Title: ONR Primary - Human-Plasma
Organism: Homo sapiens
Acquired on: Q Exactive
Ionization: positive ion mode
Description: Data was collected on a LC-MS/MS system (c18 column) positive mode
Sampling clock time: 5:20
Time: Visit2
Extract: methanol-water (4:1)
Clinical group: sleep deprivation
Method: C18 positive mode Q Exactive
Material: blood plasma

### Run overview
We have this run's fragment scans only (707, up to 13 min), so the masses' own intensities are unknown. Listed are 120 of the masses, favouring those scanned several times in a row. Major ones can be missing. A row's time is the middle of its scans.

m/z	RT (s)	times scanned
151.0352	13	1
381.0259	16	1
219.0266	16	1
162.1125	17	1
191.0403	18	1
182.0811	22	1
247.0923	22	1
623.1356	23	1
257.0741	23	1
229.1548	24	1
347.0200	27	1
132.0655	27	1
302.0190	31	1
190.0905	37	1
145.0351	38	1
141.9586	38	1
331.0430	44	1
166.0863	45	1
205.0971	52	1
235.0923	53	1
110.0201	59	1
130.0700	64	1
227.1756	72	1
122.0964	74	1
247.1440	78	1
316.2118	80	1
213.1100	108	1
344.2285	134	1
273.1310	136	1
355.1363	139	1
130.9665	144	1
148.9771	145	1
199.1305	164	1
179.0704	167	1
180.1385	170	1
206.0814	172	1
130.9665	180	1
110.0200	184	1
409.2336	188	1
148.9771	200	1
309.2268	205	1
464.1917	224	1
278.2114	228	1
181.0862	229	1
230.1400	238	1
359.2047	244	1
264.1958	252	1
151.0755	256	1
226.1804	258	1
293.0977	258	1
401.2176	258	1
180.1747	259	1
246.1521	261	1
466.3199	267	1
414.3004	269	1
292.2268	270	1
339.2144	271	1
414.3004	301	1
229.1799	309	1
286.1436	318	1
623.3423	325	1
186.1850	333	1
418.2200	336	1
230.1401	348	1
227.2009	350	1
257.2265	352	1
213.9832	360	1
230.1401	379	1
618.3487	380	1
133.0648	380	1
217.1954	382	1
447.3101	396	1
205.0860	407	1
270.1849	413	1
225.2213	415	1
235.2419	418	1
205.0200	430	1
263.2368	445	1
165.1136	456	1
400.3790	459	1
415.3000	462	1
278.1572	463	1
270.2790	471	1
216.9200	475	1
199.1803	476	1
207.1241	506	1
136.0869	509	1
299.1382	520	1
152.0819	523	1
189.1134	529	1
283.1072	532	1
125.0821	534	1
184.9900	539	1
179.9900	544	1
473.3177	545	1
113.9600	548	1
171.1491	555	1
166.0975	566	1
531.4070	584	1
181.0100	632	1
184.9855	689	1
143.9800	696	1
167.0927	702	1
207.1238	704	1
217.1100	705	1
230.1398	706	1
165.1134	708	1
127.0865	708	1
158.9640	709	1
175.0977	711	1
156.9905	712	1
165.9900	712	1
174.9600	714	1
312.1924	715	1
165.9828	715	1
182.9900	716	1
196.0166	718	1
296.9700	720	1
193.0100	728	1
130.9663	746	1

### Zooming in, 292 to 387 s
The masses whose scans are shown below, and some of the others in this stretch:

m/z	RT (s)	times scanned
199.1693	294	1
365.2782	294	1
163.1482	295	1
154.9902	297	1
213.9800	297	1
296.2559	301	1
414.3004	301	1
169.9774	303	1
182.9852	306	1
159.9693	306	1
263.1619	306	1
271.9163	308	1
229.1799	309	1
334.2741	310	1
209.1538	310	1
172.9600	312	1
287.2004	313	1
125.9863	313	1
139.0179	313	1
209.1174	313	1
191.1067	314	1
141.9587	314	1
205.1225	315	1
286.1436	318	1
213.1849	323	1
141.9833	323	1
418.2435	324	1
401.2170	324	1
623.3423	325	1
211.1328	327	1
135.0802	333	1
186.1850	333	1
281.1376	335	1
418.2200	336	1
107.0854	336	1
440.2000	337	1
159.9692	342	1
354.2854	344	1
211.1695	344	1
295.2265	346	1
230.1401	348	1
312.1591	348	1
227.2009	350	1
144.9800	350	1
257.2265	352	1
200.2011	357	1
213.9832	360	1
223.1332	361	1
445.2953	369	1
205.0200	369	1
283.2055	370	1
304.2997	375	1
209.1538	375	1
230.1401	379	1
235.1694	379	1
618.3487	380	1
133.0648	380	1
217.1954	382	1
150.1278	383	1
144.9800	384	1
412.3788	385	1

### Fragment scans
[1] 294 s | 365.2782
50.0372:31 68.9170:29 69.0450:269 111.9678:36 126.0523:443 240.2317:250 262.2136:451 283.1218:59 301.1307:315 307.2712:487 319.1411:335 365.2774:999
[M+Na]+ of C19H38N2O3; probably Lauramidopropyl betaine, CCCCCCCCCCCC(=O)NCCC[N+](C)(C)CC(=O)[O-] or a near isomer. Class: Carboxylic acids and derivatives.
Fragment ions:
- 69.0450 C3H5N2+
- 126.0523 C4H9NNaO2+
- 240.2317 C15H30NO+
- 262.2136 C15H29NNaO+
- 307.2712 C17H36N2NaO+
- 365.2774 C19H38N2NaO3+ (precursor)

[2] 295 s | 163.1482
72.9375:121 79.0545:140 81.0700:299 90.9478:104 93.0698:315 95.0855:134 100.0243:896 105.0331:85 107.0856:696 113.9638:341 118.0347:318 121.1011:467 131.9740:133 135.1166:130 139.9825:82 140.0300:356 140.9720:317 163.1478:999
Ion formula C12H19+; adduct and structure open.

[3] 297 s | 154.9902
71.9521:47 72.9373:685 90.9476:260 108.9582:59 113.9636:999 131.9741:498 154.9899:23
Likely inorganic or metal-containing ion.

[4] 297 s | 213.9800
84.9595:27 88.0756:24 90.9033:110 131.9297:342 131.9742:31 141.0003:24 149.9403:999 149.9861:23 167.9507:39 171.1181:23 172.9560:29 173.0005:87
Likely inorganic or metal-containing ion.

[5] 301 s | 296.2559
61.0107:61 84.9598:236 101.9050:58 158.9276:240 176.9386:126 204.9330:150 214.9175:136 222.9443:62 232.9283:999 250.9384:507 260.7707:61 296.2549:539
Likely inorganic or metal-containing ion.

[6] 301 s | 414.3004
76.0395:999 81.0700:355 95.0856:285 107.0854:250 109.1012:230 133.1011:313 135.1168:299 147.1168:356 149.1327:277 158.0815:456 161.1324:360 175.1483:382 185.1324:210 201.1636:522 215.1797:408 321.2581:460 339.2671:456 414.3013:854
C26H43NO5, seen as [M+H-2H2O]+. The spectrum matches Glycoursodeoxycholic acid, CC(CCC(=O)NCC(=O)O)C1CCC2C3C(O)CC4CC(O)CCC4(C)C3CCC12C (MSI level 2). Compound class: Lipids and lipid-like molecules / Steroids and steroid derivatives.
Fragment ions:
- 76.0395 C2H6NO2+
- 81.0700 C6H9+
- 95.0856 C7H11+
- 107.0854 C8H11+
- 109.1012 C8H13+
- 133.1011 C10H13+
- 135.1168 C10H15+
- 147.1168 C11H15+
- 149.1327 C11H17+
- 158.0815 C7H12NO3+
- 161.1324 C12H17+
- 175.1483 C13H19+
- 185.1324 C14H17+
- 201.1636 C15H21+
- 215.1797 C16H23+
- 321.2581 C24H33+
- 339.2671 C24H35O+
- 414.3013 C26H40NO3+ (precursor)

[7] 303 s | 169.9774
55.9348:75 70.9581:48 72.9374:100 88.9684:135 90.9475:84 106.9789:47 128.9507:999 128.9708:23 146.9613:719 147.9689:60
Likely inorganic or metal-containing ion.

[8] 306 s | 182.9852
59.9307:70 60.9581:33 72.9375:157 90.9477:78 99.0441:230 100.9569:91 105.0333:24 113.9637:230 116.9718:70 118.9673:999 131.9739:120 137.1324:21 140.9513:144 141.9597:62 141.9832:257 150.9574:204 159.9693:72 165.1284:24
Likely inorganic or metal-containing ion.

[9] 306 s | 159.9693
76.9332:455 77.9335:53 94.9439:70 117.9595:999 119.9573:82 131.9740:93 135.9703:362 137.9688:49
Likely inorganic or metal-containing ion.

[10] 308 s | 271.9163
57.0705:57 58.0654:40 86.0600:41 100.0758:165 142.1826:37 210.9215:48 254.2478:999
Likely inorganic or metal-containing ion. This scan alone may not settle the call.

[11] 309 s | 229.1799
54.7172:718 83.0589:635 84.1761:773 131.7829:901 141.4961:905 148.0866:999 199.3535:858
Ion formula C13H25O3+; adduct and structure open. This scan alone may not settle the call. Some main peaks are unassigned, so the spectrum may be mixed.

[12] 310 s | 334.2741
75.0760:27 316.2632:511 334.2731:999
Ion formula C21H36NO2+; adduct and structure open. This scan alone may not settle the call.
Fragment ions:
- 316.2632 C21H34NO+
- 334.2731 C21H36NO2+ (precursor)
Possible structures for C21H35NO2 [M+H]+ (probability):
- Preubetain H, CC(O)CCCCCCCC1CC(O)C(Cc2ccccc2)N1C 0.09
- Preubetain I, CCC(O)CCCCCCC1CC(O)C(Cc2ccccc2)N1C 0.04
- Preubetain K, CCCC(O)CCCCCC1CC(O)C(Cc2ccccc2)N1C 0.03
- something else 0.84

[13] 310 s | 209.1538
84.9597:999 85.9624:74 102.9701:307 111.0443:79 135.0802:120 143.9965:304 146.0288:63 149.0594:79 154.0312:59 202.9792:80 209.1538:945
Ion formula probably C13H21O2+. This scan alone may not settle the call. Some main peaks are unassigned, so the spectrum may be mixed.

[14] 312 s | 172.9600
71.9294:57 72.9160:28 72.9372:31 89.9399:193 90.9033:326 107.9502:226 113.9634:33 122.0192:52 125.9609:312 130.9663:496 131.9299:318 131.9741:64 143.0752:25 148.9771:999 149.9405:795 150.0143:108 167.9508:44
Likely inorganic or metal-containing ion.

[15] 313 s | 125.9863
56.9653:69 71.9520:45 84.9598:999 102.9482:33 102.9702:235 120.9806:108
Reads as calcium adduct ion (CaC3H4NO2+).

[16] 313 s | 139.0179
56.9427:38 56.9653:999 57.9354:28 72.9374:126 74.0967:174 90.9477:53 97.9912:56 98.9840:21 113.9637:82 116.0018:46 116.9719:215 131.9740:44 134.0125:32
Likely inorganic or metal-containing ion.

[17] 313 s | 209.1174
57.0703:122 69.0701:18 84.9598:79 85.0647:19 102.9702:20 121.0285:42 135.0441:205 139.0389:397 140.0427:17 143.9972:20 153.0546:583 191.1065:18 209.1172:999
Ion formula C12H17O3+; adduct and structure open.
Fragment ions:
- 57.0703 C4H9+
- 121.0285 C7H5O2+
- 135.0441 C8H7O2+
- 139.0389 C7H7O3+
- 153.0546 C8H9O3+
- 209.1172 C12H17O3+ (precursor)

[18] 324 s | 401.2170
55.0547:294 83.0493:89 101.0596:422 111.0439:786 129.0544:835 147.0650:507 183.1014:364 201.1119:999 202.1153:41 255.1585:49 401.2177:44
Ion formula C20H33O8+; adduct and structure open. Class: Carboxylic acids and derivatives.
Fragment ions:
- 55.0547 C4H7+
- 83.0493 C5H7O+
- 101.0596 C5H9O2+
- 111.0439 C6H7O2+
- 129.0544 C6H9O3+
- 147.0650 C6H11O4+
- 183.1014 C10H15O3+
- 201.1119 C10H17O4+
- 255.1585 C14H23O4+
- 401.2177 C20H33O8+ (precursor)

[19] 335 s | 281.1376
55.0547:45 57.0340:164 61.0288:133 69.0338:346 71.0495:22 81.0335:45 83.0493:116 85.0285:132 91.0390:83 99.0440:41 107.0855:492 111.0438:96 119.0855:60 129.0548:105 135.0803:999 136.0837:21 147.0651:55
Ion formula C15H21O5+; adduct and structure open.
Fragment ions:
- 55.0547 C4H7+
- 57.0340 C3H5O+
- 61.0288 C2H5O2+
- 69.0338 C4H5O+
- 81.0335 C5H5O+
- 83.0493 C5H7O+
- 85.0285 C4H5O2+
- 91.0390 C3H7O3+
- 99.0440 C5H7O2+
- 107.0855 C8H11+
- 111.0438 C6H7O2+
- 119.0855 C9H11+
- 129.0548 C6H9O3+
- 135.0803 C9H11O+
- 147.0651 C6H11O4+
Possible structures for C15H22O6 [M+H-H2O]+ (probability):
- Cc1ccc(C2OC(CO)C(O)C(C(O)CO)O2)cc1C 0.27
- Cc1ccc(C2OCC(O)C(C(O)C(O)CO)O2)cc1C 0.09
- Cc1ccc(C2OCC(O)C(C(O)C(O)CO)O2)c(C)c1 0.07
- something else 0.57

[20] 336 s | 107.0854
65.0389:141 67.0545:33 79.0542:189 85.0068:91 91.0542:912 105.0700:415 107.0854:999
Ion formula C8H11+; adduct and structure open.
Fragment ions:
- 65.0389 C5H5+
- 79.0542 C6H7+
- 91.0542 C7H7+
- 107.0854 C8H11+ (precursor)

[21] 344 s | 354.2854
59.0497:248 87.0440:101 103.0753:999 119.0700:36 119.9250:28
Likely formula C17H36O6 ([M+NH4]+, ion C17H40NO6+). Class: Organooxygen compounds.
Fragment ions:
- 59.0497 C3H7O+
- 87.0440 C4H7O2+
- 103.0753 C5H11O2+
Possible structures for C17H36O6 [M+NH4]+ (probability):
- CCCCOCCOCCOCOCCOCCOCCCC 0.42
- something else 0.58

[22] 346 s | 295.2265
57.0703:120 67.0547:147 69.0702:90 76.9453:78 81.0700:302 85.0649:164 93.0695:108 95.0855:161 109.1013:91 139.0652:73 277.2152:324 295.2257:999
Likely formula C18H30O3 ([M+H]+, ion C18H31O3+). Class: Fatty Acyls.
Fragment ions:
- 57.0703 C4H9+
- 67.0547 C5H7+
- 69.0702 C5H9+
- 81.0700 C6H9+
- 85.0649 C5H9O+
- 93.0695 C7H9+
- 95.0855 C7H11+
- 109.1013 C8H13+
- 277.2152 C18H29O2+
- 295.2257 C18H31O3+ (precursor)

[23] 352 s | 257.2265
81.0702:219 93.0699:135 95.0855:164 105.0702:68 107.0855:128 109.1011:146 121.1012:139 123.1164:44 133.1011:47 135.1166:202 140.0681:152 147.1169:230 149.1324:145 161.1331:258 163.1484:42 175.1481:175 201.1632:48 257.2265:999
Ion formula C19H29+; adduct and structure open.
Fragment ions:
- 81.0702 C6H9+
- 93.0699 C7H9+
- 95.0855 C7H11+
- 105.0702 C8H9+
- 107.0855 C8H11+
- 109.1011 C8H13+
- 121.1012 C9H13+
- 123.1164 C9H15+
- 133.1011 C10H13+
- 135.1166 C10H15+
- 147.1169 C11H15+
- 149.1324 C11H17+
- 161.1331 C12H17+
- 163.1484 C12H19+
- 175.1481 C13H19+
- 201.1632 C15H21+
- 257.2265 C19H29+ (precursor)
Possible structures (probability):
- Androstenol, CC12C=CCC1C1CCC3CC(O)CCC3(C)C1CC2 as [M+H-H2O]+ 0.25
- Androstane-3,17-diol, CC12CCC3C(CCC4CC(O)CCC43C)C1CCC2O as [M+H-2H2O]+ 0.21
- CC12CCCC=C1CCC1C2CCC2(C)C(O)CCC12 as [M+H-H2O]+ 0.16
- CC12CCC3C(CCC4CCC(O)CC43C)C1CCC2O as [M+H-2H2O]+ 0.08
- CC12CCCC1C1CCC3CC(O)CCC3(C)C1C(O)C2 as [M+H-2H2O]+ 0.03
- something else 0.27

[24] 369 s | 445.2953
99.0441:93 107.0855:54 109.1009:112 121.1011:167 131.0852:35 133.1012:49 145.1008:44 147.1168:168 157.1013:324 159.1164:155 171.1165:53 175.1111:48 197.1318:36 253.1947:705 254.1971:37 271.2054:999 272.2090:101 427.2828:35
Ion formula C27H41O5+; adduct and structure open. Class: Steroids and steroid derivatives.
Fragment ions:
- 99.0441 C5H7O2+
- 107.0855 C8H11+
- 109.1009 C8H13+
- 121.1011 C9H13+
- 133.1012 C10H13+
- 145.1008 C11H13+
- 147.1168 C11H15+
- 157.1013 C12H13+
- 159.1164 C12H15+
- 171.1165 C13H15+
- 175.1111 C12H15O+
- 253.1947 C19H25+
- 271.2054 C19H27O+

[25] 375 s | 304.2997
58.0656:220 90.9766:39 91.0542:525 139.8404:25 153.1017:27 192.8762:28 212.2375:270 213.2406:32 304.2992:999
Benzododecinium, CCCCCCCCCCCC[N+](C)(C)Cc1ccccc1 or a close isomer (C21H38N, [M]+). Class: Benzene and substituted derivatives.
Fragment ions:
- 58.0656 C3H8N+
- 91.0542 C7H7+
- 212.2375 C14H30N+
- 304.2992 C21H38N+ (precursor)

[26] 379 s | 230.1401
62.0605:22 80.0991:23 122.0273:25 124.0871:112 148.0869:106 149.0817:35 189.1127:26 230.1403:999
Ion formula C12H16N5+; adduct and structure open. Class: Diazines.
Fragment ions:
- 124.0871 C6H10N3+
- 148.0869 C8H10N3+
- 149.0817 C7H9N4+
- 189.1127 C10H13N4+
- 230.1403 C12H16N5+ (precursor)

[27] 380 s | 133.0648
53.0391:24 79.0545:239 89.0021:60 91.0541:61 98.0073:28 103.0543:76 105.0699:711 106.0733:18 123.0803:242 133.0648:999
Ion formula C9H9O+; adduct and structure open. Class: Benzene and substituted derivatives.
Fragment ions:
- 79.0545 C6H7+
- 91.0541 C7H7+
- 103.0543 C8H7+
- 105.0699 C8H9+
- 133.0648 C9H9O+ (precursor)

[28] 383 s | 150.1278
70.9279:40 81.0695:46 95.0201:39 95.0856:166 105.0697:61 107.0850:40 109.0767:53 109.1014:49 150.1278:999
Ion formula C10H16N+; adduct and structure open.
Fragment ions:
- 81.0695 C6H9+
- 95.0856 C7H11+
- 105.0697 C8H9+
- 107.0850 C8H11+
- 109.1014 C8H13+
- 150.1278 C10H16N+ (precursor)

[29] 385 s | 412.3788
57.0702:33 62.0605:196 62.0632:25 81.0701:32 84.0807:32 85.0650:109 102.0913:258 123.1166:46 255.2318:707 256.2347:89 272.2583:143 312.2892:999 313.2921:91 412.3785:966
Likely formula C25H49NO3 ([M+H]+, ion C25H50NO3+). Class: Fatty Acyls.
Fragment ions:
- 62.0605 C2H8NO+
- 85.0650 C5H9O+
- 102.0913 C5H12NO+
- 123.1166 C9H15+
- 255.2318 C16H31O2+
- 272.2583 C16H34NO2+
- 312.2892 C19H38NO2+
- 412.3785 C25H50NO3+ (precursor)
Possible structures for C25H49NO3 [M+H]+ (probability):
- CCCCCCCCCCCCCC(=O)OCCN1C(C)(C)CC(O)CC1(C)C (in silico) 0.18
- something else 0.82

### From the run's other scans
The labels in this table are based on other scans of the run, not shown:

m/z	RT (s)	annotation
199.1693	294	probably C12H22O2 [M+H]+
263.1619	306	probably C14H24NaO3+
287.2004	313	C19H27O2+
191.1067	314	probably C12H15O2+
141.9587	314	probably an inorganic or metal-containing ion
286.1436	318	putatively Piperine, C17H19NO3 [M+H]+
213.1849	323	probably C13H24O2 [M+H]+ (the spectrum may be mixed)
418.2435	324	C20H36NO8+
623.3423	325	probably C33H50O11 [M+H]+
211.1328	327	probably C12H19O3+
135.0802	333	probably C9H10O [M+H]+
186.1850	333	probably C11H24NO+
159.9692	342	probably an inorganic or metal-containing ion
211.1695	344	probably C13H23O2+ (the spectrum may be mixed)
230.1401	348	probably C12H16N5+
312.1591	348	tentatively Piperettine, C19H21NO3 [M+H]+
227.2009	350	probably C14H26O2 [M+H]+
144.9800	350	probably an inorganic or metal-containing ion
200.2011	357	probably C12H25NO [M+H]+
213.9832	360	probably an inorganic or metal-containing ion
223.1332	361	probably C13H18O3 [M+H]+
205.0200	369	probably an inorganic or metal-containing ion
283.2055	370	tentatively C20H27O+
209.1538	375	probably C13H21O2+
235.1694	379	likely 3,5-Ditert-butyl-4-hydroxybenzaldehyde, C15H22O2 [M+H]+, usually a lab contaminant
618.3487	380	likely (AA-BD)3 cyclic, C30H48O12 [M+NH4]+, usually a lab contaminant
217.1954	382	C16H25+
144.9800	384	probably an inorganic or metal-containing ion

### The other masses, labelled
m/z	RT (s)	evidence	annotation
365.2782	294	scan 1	likely Lauramidopropyl betaine or an isomer, C19H38N2O3 [M+Na]+, usually a lab contaminant
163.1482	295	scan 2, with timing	probably [M+H-2H2O]+ of the molecule that gives 199.1693 (C12H22O2)
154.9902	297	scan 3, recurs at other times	probably an inorganic or metal-containing ion (perhaps background, or a peak's tail)
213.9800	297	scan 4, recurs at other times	probably an inorganic or metal-containing ion (perhaps background, or a peak's tail)
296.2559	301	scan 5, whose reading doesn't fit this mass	unassigned
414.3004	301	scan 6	putatively Glycoursodeoxycholic acid, C26H43NO5 [M+H-2H2O]+
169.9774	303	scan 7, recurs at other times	probably an inorganic or metal-containing ion (perhaps background, or a peak's tail)
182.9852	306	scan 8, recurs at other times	probably an inorganic or metal-containing ion (perhaps background, or a peak's tail)
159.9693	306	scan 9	probably an inorganic or metal-containing ion
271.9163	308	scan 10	probably an inorganic or metal-containing ion
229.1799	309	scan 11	probably C13H25O3+ (the spectrum may be mixed)
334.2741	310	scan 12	probably C21H36NO2+
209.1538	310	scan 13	tentatively C13H21O2+ (the spectrum may be mixed)
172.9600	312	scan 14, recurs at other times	probably an inorganic or metal-containing ion (perhaps background, or a peak's tail)
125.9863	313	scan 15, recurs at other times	probably a calcium adduct ion (perhaps background, or a peak's tail)
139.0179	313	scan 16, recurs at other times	probably an inorganic or metal-containing ion (perhaps background, or a peak's tail)
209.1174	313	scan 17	C12H17O3+
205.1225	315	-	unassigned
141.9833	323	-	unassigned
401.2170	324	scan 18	C20H33O8+
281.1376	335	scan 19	C15H21O5+
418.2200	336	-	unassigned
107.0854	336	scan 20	C8H11+
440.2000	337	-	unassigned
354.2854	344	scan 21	probably C17H36O6 [M+NH4]+
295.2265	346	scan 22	probably C18H30O3 [M+H]+
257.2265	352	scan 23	C19H29+
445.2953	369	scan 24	C27H41O5+
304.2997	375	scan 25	Benzododecinium or an isomer, C21H38N [M]+, usually a lab contaminant
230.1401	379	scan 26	C12H16N5+
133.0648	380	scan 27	C9H9O+
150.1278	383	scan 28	C10H16N+
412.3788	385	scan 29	probably C25H49NO3 [M+H]+

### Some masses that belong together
- At 294 s, 2 masses probably come from one molecule, C12H22O2: 199.1693 [M+H]+ and 163.1482 [M+H-2H2O]+.